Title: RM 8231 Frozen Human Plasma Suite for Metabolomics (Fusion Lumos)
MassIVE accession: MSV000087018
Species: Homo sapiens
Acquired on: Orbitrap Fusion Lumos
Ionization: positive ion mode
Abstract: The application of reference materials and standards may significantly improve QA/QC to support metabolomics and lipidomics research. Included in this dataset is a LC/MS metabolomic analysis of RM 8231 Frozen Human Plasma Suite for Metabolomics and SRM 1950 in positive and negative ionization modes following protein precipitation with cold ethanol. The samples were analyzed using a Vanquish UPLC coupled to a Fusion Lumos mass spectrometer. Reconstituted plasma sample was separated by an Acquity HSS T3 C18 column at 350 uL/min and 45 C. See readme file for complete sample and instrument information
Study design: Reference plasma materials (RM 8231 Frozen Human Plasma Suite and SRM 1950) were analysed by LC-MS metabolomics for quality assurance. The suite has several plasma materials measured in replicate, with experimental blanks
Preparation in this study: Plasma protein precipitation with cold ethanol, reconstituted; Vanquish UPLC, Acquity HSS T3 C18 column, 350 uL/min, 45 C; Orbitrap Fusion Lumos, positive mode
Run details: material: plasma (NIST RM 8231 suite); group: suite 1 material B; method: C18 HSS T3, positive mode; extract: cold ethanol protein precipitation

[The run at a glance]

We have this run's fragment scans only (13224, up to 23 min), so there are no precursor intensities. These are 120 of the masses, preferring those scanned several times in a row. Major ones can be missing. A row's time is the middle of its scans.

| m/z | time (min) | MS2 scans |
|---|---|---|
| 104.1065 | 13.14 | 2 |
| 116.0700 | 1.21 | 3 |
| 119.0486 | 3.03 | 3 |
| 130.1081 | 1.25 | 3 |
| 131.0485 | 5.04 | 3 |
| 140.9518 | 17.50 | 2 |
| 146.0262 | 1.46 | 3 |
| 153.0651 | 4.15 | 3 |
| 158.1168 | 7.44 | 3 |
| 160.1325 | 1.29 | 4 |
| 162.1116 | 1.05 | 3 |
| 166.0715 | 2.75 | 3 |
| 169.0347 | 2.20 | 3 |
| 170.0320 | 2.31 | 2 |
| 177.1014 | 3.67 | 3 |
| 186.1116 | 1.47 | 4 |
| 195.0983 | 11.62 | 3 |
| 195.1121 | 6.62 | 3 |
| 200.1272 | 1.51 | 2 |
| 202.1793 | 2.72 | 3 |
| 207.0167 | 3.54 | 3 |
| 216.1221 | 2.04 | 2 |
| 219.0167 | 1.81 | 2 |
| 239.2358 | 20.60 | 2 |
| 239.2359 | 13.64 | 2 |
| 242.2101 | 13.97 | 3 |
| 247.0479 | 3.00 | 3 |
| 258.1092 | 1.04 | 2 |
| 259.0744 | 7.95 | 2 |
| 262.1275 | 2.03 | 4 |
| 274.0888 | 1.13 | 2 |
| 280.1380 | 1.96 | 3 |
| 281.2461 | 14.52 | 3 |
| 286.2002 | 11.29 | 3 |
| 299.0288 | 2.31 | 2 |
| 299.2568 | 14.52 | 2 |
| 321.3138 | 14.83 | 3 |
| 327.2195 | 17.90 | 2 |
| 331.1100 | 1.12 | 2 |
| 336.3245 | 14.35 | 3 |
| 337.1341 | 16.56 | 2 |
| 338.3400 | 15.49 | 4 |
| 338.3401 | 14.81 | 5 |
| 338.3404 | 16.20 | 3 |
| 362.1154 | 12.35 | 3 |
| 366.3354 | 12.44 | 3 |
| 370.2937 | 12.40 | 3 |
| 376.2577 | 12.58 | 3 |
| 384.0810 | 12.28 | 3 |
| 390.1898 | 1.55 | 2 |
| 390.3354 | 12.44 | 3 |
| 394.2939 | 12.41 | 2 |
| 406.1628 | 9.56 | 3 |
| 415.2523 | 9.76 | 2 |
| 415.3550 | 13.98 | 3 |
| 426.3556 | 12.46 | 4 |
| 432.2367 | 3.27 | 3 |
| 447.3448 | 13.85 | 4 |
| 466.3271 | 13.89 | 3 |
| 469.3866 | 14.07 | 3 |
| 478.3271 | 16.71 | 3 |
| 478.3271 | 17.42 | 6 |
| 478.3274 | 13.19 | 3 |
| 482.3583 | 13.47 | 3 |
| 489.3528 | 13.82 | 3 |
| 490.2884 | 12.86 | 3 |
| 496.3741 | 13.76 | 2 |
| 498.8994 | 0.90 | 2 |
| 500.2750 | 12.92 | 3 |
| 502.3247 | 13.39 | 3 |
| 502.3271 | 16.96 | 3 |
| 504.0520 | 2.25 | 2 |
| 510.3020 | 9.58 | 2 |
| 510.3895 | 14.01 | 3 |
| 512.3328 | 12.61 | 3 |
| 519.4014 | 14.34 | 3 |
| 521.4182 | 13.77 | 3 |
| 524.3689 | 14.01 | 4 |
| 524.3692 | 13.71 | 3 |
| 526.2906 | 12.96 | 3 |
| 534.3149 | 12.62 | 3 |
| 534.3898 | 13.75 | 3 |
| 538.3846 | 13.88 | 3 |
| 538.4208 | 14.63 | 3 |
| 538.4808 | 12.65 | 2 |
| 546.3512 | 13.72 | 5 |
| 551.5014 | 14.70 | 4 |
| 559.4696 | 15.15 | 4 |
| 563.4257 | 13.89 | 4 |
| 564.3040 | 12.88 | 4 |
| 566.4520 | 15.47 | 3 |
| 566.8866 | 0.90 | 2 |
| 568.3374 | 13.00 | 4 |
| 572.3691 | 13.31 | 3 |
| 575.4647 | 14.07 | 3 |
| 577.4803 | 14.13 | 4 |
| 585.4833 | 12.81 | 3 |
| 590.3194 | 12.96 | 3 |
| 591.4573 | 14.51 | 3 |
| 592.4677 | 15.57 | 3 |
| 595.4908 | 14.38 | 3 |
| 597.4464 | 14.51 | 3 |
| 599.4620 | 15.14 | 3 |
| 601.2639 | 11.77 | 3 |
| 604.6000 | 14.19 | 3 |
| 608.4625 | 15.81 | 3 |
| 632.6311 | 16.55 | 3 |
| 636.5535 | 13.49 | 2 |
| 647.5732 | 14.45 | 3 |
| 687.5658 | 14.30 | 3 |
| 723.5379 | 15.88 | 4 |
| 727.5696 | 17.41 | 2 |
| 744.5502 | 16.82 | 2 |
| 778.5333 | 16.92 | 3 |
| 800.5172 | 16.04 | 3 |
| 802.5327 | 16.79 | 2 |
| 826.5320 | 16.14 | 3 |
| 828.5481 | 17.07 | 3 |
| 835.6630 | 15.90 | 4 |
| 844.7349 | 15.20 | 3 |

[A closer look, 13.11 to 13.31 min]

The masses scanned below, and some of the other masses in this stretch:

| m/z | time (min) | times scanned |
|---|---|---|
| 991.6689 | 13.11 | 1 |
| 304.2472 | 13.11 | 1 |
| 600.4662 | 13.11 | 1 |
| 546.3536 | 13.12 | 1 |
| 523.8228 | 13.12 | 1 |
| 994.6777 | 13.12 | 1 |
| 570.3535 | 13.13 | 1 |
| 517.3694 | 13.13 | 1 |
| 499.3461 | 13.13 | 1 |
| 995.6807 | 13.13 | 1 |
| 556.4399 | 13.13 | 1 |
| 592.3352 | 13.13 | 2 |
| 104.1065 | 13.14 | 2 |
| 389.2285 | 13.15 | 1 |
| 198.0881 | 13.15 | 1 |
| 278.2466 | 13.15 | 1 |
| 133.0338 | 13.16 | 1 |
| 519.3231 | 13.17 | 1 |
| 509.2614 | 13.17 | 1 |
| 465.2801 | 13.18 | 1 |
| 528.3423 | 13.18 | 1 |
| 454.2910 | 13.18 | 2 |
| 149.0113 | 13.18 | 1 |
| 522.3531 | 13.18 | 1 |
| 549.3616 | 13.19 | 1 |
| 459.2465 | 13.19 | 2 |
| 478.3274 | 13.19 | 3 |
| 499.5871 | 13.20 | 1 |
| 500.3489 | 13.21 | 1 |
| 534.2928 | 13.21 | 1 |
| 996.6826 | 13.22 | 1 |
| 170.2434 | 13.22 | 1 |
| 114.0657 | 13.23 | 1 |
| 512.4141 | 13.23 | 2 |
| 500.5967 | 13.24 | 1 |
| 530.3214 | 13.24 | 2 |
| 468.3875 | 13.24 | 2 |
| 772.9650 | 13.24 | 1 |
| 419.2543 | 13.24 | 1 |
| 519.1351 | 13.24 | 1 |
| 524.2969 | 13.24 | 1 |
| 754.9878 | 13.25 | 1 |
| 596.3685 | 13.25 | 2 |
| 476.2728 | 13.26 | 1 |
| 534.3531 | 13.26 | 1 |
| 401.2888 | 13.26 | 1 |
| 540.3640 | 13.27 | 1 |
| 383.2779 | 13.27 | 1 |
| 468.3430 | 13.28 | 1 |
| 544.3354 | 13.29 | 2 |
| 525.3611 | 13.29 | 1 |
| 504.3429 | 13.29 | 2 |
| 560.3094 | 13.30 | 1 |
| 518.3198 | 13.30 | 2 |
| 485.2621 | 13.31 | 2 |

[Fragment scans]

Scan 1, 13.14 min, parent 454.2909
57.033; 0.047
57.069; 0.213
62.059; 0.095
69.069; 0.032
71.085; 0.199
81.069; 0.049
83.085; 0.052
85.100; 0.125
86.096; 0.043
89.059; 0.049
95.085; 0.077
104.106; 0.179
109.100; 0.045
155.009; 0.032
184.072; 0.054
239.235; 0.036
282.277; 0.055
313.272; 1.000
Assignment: Ion formula C21H45NO7P+; adduct and structure open. Confidence 1.00. Likely class: Glycerophospholipids.
Fragment ions: 313.272 C19H37O3+; 282.277 C18H36NO+; 184.072 C5H15NO4P+; 109.100 C8H13+; 104.106 C5H14NO+; 95.085 C7H11+; 89.059 C4H9O2+; 86.096 C5H12N+; 85.100 C6H13+; 83.085 C6H11+; 81.069 C6H9+; 71.085 C5H11+; 62.059 C2H8NO+; 57.069 C4H9+; 57.033 C3H5O+

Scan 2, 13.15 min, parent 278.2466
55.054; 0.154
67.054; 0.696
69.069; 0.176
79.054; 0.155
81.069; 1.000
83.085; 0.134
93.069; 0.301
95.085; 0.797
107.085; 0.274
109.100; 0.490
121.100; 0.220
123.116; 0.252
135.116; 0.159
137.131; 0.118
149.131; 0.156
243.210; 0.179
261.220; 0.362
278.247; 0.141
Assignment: Ion formula C18H32NO+; adduct and structure open. Confidence 0.98.
Fragment ions: 278.247 C18H32NO+ precursor; 261.220 C18H29O+ (NH3 lost); 243.210 C18H27+ (H2O + NH3 lost); 149.131 C11H17+; 137.131 C10H17+; 135.116 C10H15+; 123.116 C9H15+; 121.100 C9H13+; 109.100 C8H13+; 107.085 C8H11+; 95.085 C7H11+; 93.069 C7H9+; 83.085 C6H11+; 81.069 C6H9+; 79.054 C6H7+; 69.069 C5H9+; 67.054 C5H7+; 55.054 C4H7+

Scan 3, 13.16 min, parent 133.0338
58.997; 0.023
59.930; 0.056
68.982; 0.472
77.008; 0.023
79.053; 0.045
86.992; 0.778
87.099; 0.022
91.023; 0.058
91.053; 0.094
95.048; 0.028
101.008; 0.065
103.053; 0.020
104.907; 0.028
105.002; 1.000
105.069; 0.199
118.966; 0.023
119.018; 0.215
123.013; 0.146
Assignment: Likely magnesium adduct ion: MgC3H9O4+. Confidence 0.97.

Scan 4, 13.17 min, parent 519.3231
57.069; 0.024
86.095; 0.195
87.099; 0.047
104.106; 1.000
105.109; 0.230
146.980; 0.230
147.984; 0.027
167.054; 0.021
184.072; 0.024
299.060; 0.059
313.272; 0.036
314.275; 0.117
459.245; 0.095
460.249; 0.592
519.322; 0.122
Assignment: Probably LPC 16:0, C24H50NO7P, as [M+Na]+. The selected precursor is its M+1 isotope peak. Confidence 0.77.

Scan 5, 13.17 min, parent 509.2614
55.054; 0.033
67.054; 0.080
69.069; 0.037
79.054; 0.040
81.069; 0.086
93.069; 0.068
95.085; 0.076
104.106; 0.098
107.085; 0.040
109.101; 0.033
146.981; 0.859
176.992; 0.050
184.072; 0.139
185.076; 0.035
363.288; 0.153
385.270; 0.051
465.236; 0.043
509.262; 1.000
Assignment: Tentative composition C25H43NaO7P+. Another ion of the same compound would help confirm this. Confidence 0.89.
Fragment ions: 509.262 C25H43NaO7P+ precursor; 176.992 C3H7NaO5P+; 146.981 C2H5NaO4P+; 107.085 C8H11+; 95.085 C7H11+; 93.069 C7H9+; 81.069 C6H9+; 79.054 C6H7+; 69.069 C5H9+; 67.054 C5H7+

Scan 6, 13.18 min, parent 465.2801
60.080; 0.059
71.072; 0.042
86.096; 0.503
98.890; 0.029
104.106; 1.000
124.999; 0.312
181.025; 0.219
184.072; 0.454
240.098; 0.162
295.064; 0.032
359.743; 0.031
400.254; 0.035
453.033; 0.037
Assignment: By mass alone: 104.106 C5H14NO+, 86.096 C5H12N+, 60.080 C3H10N+. Commonly read as 104.106 (choline), though other structures fit.

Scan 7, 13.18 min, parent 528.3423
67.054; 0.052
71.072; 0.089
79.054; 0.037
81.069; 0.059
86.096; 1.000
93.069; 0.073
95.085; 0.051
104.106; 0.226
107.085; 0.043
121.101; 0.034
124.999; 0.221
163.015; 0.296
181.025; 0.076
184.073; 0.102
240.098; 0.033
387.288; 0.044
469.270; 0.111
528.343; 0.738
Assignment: Tentative composition C28H51NO6P+. Confidence 0.85. Likely class: Glycerophospholipids.
Fragment ions: 528.343 C28H51NO6P+ precursor; 184.073 C5H15NO4P+; 181.025 C5H10O5P+; 163.015 C5H8O4P+; 124.999 C2H6O4P+; 107.085 C8H11+; 104.106 C5H14NO+; 95.085 C7H11+; 93.069 C7H9+; 86.096 C5H12N+; 81.069 C6H9+; 67.054 C5H7+

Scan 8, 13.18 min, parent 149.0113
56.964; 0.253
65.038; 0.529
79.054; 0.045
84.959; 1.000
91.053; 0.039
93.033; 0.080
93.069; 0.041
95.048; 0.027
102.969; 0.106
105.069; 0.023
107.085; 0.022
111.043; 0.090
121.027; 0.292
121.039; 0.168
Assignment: Likely calcium adduct ion: CaC3H9O4+. This scan alone may not settle the call. Confidence 0.94.

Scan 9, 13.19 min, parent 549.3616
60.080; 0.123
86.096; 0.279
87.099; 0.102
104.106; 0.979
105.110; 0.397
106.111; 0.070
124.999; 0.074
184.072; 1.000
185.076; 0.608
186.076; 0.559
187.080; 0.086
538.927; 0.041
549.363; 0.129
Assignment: Tentative composition C27H54N2O7P+. Another ion of the same compound would help confirm this. Confidence 0.77.
Fragment ions: 549.363 C27H54N2O7P+ precursor; 186.076 C11H10N2O+•; 184.072 C5H15NO4P+; 124.999 C2H6O4P+; 104.106 C5H14NO+; 86.096 C5H12N+; 60.080 C3H10N+

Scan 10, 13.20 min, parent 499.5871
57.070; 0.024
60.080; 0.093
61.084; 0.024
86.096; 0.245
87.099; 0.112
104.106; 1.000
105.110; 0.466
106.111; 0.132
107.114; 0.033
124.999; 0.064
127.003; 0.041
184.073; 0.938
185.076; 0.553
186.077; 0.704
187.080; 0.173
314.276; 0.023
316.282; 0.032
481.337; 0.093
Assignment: By mass alone: 104.106 C5H14NO+, 86.096 C5H12N+, 60.080 C3H10N+. Commonly read as 104.106 (choline), though other structures fit.

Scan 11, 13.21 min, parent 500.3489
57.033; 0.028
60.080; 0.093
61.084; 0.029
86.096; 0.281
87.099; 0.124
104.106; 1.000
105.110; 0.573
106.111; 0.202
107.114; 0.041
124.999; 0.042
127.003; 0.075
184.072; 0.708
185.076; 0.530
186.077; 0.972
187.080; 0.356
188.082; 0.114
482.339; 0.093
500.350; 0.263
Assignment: By mass alone: 104.106 C5H14NO+, 86.096 C5H12N+, 60.080 C3H10N+. Commonly read as 104.106 (choline), though other structures fit.

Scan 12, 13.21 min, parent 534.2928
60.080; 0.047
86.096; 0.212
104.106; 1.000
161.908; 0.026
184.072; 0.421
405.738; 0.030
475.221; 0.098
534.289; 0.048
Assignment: A weak lead: LPC 16:0, C24H50NO7P, [M+K]+. Confidence 0.56.
Fragment ions: 534.289 C24H50KNO7P+ precursor; 104.106 C5H14NO+; 86.096 C5H12N+; 60.080 C3H10N+

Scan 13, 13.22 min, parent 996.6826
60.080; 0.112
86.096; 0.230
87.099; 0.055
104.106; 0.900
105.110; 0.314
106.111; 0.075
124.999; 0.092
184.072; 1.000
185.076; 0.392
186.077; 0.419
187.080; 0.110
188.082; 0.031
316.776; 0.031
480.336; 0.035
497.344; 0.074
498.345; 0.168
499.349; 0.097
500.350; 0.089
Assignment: By mass alone: 104.106 C5H14NO+, 86.096 C5H12N+, 60.080 C3H10N+. Commonly read as 104.106 (choline), though other structures fit.

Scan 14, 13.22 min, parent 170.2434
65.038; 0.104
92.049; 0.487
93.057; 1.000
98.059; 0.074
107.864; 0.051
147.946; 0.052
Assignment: No confident match or formula.

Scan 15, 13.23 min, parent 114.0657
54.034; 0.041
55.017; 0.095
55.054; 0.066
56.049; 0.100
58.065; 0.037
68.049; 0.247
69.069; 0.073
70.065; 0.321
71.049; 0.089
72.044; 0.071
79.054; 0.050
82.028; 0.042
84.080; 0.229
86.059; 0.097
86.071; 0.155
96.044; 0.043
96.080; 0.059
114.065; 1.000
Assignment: Likely formula C4H7N3O ([M+H]+, ion C4H8N3O+).

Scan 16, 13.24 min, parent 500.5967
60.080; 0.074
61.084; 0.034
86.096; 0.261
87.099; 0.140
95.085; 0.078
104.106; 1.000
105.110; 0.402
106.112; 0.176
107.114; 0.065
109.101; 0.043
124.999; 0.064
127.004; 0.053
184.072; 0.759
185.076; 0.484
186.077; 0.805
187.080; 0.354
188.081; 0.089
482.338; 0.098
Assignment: By mass alone: 104.106 C5H14NO+, 95.085 C7H11+, 86.096 C5H12N+, 60.080 C3H10N+. Commonly read as 104.106 (choline), though other structures fit.

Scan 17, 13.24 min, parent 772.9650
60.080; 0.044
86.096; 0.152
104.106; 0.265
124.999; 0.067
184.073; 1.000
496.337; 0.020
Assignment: By mass alone: 104.106 C5H14NO+, 86.096 C5H12N+. Commonly read as 104.106 (choline), though other structures fit.

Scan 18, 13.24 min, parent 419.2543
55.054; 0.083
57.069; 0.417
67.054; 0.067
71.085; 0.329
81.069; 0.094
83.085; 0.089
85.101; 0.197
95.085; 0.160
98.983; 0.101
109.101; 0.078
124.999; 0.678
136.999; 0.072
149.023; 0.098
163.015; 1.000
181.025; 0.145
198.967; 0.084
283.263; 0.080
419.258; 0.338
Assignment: Tentative formulas, best first: C21H40O6P+, score 0.57. The first would be C21H39O6P as [M+H]+. If C21H40O6P+: fragments: 181.025 C5H10O5P+, 163.015 C5H8O4P+, 149.023 C8H5O3+, 136.999 C3H6O4P+, 124.999 C2H6O4P+, 109.101 C8H13+, 98.983 H4O4P+, 95.085 C7H11+, 85.101 C6H13+, 83.085 C6H11+, 81.069 C6H9+, 71.085 C5H11+, 67.054 C5H7+, 57.069 C4H9+, 55.054 C4H7+.

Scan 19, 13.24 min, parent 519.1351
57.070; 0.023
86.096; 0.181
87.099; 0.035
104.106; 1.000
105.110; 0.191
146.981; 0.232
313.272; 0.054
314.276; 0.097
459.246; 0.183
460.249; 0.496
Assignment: Reads as siloxane background ion. This scan alone may not settle the call. Confidence 0.91.

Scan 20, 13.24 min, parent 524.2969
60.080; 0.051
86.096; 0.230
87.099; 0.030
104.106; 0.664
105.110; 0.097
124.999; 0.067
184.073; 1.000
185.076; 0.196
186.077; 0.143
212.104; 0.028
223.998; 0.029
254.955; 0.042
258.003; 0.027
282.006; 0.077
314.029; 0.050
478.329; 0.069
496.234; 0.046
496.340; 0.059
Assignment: A weak lead: PC 16:1;O, C24H46NO9P, [M+H]+. Confidence 0.70.
Fragment ions: 184.073 C5H15NO4P+; 124.999 C2H6O4P+; 104.106 C5H14NO+; 86.096 C5H12N+; 60.080 C3H10N+

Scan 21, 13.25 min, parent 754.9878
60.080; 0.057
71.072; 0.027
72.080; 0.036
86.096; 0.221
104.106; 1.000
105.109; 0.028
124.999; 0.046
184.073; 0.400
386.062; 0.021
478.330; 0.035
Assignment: By mass alone: 104.106 C5H14NO+, 86.096 C5H12N+, 60.080 C3H10N+. Commonly read as 104.106 (choline), though other structures fit.

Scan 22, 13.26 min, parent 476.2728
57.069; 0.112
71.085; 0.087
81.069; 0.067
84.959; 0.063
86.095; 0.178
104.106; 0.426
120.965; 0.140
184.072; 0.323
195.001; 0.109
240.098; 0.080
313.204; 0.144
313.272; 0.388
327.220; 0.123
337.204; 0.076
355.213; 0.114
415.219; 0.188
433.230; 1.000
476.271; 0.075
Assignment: A weak lead: LPE 16:0, C21H44NO7P, [M+Na]+. Confidence 0.58.
Fragment ions: 476.271 C21H44NNaO7P+ precursor; 433.230 C19H39NaO7P+ (C2H5N lost); 415.219 C19H37NaO6P+ (C2H7NO lost); 313.272 C19H37O3+; 195.001 C3H9NaO6P+; 104.106 C5H14NO+; 86.095 C5H12N+; 81.069 C6H9+; 71.085 C5H11+; 57.069 C4H9+

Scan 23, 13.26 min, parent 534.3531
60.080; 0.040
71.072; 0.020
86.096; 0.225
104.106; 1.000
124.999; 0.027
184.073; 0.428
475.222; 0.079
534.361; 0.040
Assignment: Fragments are those of a lysophosphatidylcholine. Mass fits LPC 19:2, C27H52NO7P, as [M+H]+.
Fragment ions: 184.073 C5H15NO4P+; 104.106 C5H14NO+; 86.096 C5H12N+; 60.080 C3H10N+

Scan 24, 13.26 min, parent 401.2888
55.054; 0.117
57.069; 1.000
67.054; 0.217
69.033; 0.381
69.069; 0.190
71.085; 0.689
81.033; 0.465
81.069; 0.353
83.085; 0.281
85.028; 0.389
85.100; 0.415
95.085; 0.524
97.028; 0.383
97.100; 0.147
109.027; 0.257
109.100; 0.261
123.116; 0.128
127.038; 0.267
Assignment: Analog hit: Ascorbyl palmitate | CCCCCCCCCCCCCCCC(=O)OCC(O)C1OC(=O)C(O)=C1O | [M+H]+ | delta -13.9793 | +H2 -O. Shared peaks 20, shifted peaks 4. That gives C22H40O6 ([M+H]+). Most simply a carbonyl reduced to CH2, position undetermined. The scaffold is a hypothesis.
Fragment ions: 127.038 C6H7O3+; 123.116 C9H15+; 109.100 C8H13+; 97.100 C7H13+; 97.028 C5H5O2+; 95.085 C7H11+; 85.100 C6H13+; 85.028 C4H5O2+; 83.085 C6H11+; 81.069 C6H9+; 81.033 C5H5O+; 71.085 C5H11+; 69.069 C5H9+; 69.033 C4H5O+; 67.054 C5H7+; 57.069 C4H9+; 55.054 C4H7+

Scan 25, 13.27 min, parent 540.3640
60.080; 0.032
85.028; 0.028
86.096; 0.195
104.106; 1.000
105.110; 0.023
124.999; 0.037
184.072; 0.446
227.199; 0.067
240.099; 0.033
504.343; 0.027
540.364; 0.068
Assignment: Likely formula C26H54NO8P ([M+H]+, ion C26H55NO8P+). Confidence 0.93. Likely class: Glycerophospholipids.
Fragment ions: 540.364 C26H55NO8P+ precursor; 227.199 C14H27O2+; 184.072 C5H15NO4P+; 104.106 C5H14NO+; 86.096 C5H12N+

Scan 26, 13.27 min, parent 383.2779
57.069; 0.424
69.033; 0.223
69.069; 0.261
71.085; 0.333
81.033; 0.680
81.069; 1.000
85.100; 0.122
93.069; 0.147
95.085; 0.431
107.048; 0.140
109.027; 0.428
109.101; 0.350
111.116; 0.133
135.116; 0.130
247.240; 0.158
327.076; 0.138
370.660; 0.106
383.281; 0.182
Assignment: Appears at about the same time as scan 24, and the two masses fit one molecule, C22H40O6, as [M+H]+ there and [M+H-H2O]+ here. The ion is then C22H39O5+.
Fragment ions: 247.240 C18H31+; 135.116 C10H15+; 111.116 C8H15+; 109.101 C8H13+; 109.027 C6H5O2+; 107.048 C7H7O+; 95.085 C7H11+; 93.069 C7H9+; 85.100 C6H13+; 81.069 C6H9+; 81.033 C5H5O+; 71.085 C5H11+; 69.069 C5H9+; 69.033 C4H5O+; 57.069 C4H9+

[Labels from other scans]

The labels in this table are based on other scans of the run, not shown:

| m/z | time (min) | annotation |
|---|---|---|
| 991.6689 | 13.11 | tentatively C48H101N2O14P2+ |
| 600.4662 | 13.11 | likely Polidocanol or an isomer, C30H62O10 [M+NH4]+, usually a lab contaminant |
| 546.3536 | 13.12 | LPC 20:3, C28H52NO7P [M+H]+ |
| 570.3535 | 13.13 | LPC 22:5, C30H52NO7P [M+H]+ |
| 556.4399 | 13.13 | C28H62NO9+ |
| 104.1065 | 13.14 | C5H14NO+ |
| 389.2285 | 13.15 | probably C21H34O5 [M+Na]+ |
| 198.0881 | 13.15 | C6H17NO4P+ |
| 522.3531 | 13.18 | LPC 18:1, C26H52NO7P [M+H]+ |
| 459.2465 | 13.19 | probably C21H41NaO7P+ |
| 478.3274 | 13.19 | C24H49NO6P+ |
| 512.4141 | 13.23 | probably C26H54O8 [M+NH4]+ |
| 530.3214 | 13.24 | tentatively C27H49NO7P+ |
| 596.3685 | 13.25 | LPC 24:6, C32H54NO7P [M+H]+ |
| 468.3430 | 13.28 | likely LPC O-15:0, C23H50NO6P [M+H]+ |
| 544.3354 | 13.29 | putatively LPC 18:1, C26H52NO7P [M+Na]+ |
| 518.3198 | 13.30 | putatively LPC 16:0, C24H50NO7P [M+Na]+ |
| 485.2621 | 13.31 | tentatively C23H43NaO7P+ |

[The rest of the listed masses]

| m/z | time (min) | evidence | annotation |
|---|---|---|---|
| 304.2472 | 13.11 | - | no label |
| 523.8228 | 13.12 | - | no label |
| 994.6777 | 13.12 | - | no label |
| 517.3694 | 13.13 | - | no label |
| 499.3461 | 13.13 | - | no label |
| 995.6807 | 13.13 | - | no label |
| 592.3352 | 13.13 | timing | probably [M+Na]+ of the molecule that gives 570.3535 (LPC 22:5) |
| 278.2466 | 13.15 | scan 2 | C18H32NO+ |
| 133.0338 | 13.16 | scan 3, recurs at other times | probably a magnesium adduct ion (perhaps background, or a peak's tail) |
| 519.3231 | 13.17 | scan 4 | perhaps an isotope peak of C24H50NNaO7P+ |
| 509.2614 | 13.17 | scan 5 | tentatively C25H43NaO7P+ |
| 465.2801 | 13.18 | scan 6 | no label |
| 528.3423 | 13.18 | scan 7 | tentatively C28H51NO6P+ |
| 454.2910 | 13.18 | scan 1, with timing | probably [M+H]+ of the molecule that gives 476.2728 (tentatively LPE 16:0) |
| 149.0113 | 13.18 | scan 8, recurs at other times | probably a calcium adduct ion (perhaps background, or a peak's tail) |
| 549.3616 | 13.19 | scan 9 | tentatively C27H54N2O7P+ |
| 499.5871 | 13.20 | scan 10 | no label |
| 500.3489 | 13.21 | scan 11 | no label |
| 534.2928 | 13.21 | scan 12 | tentatively LPC 16:0, C24H50NO7P [M+K]+ |
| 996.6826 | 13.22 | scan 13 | no label |
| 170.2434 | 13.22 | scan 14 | no label |
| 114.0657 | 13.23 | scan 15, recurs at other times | probably C4H7N3O [M+H]+ (perhaps background, or a peak's tail) |
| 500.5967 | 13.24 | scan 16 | no label |
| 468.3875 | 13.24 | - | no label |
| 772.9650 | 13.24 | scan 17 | no label |
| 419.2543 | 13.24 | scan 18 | no label |
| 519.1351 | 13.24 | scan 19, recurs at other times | probably a siloxane background ion (perhaps background, or a peak's tail) |
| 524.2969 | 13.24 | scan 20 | tentatively PC 16:1;O, C24H46NO9P [M+H]+ |
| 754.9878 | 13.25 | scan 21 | no label |
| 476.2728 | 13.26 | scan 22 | tentatively LPE 16:0, C21H44NO7P [M+Na]+ |
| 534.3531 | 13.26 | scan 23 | LPC 19:2, C27H52NO7P [M+H]+ |
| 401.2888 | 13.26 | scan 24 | probably C22H40O6 [M+H]+ |
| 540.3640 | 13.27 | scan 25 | probably C26H54NO8P [M+H]+ |
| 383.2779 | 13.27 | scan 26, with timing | probably [M+H-H2O]+ of the molecule that gives 401.2888 (C22H40O6) |
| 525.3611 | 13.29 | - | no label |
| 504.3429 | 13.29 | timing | probably [M+H-2H2O]+ of the molecule that gives 540.3640 (C26H54NO8P) |
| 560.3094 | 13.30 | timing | probably [M+K]+ of the molecule that gives 544.3354 (putatively LPC 18:1) |

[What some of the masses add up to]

- At 13.13 min, 2 masses probably come from one molecule, LPC 22:5 (C30H52NO7P): 570.3535 [M+H]+ and 592.3352 [M+Na]+.
- At 13.26 min, 2 masses probably come from one molecule, tentatively LPE 16:0 (C21H44NO7P): 476.2728 [M+Na]+ and 454.2910 [M+H]+.
- At 13.26 min, 2 masses probably come from one molecule, C22H40O6: 401.2888 [M+H]+ and 383.2779 [M+H-H2O]+.
- At 13.27 min, 2 masses probably come from one molecule, C26H54NO8P: 540.3640 [M+H]+ and 504.3429 [M+H-2H2O]+.
- At 13.29 min, 2 masses probably come from one molecule, putatively LPC 18:1 (C26H52NO7P): 544.3354 [M+Na]+ and 560.3094 [M+K]+.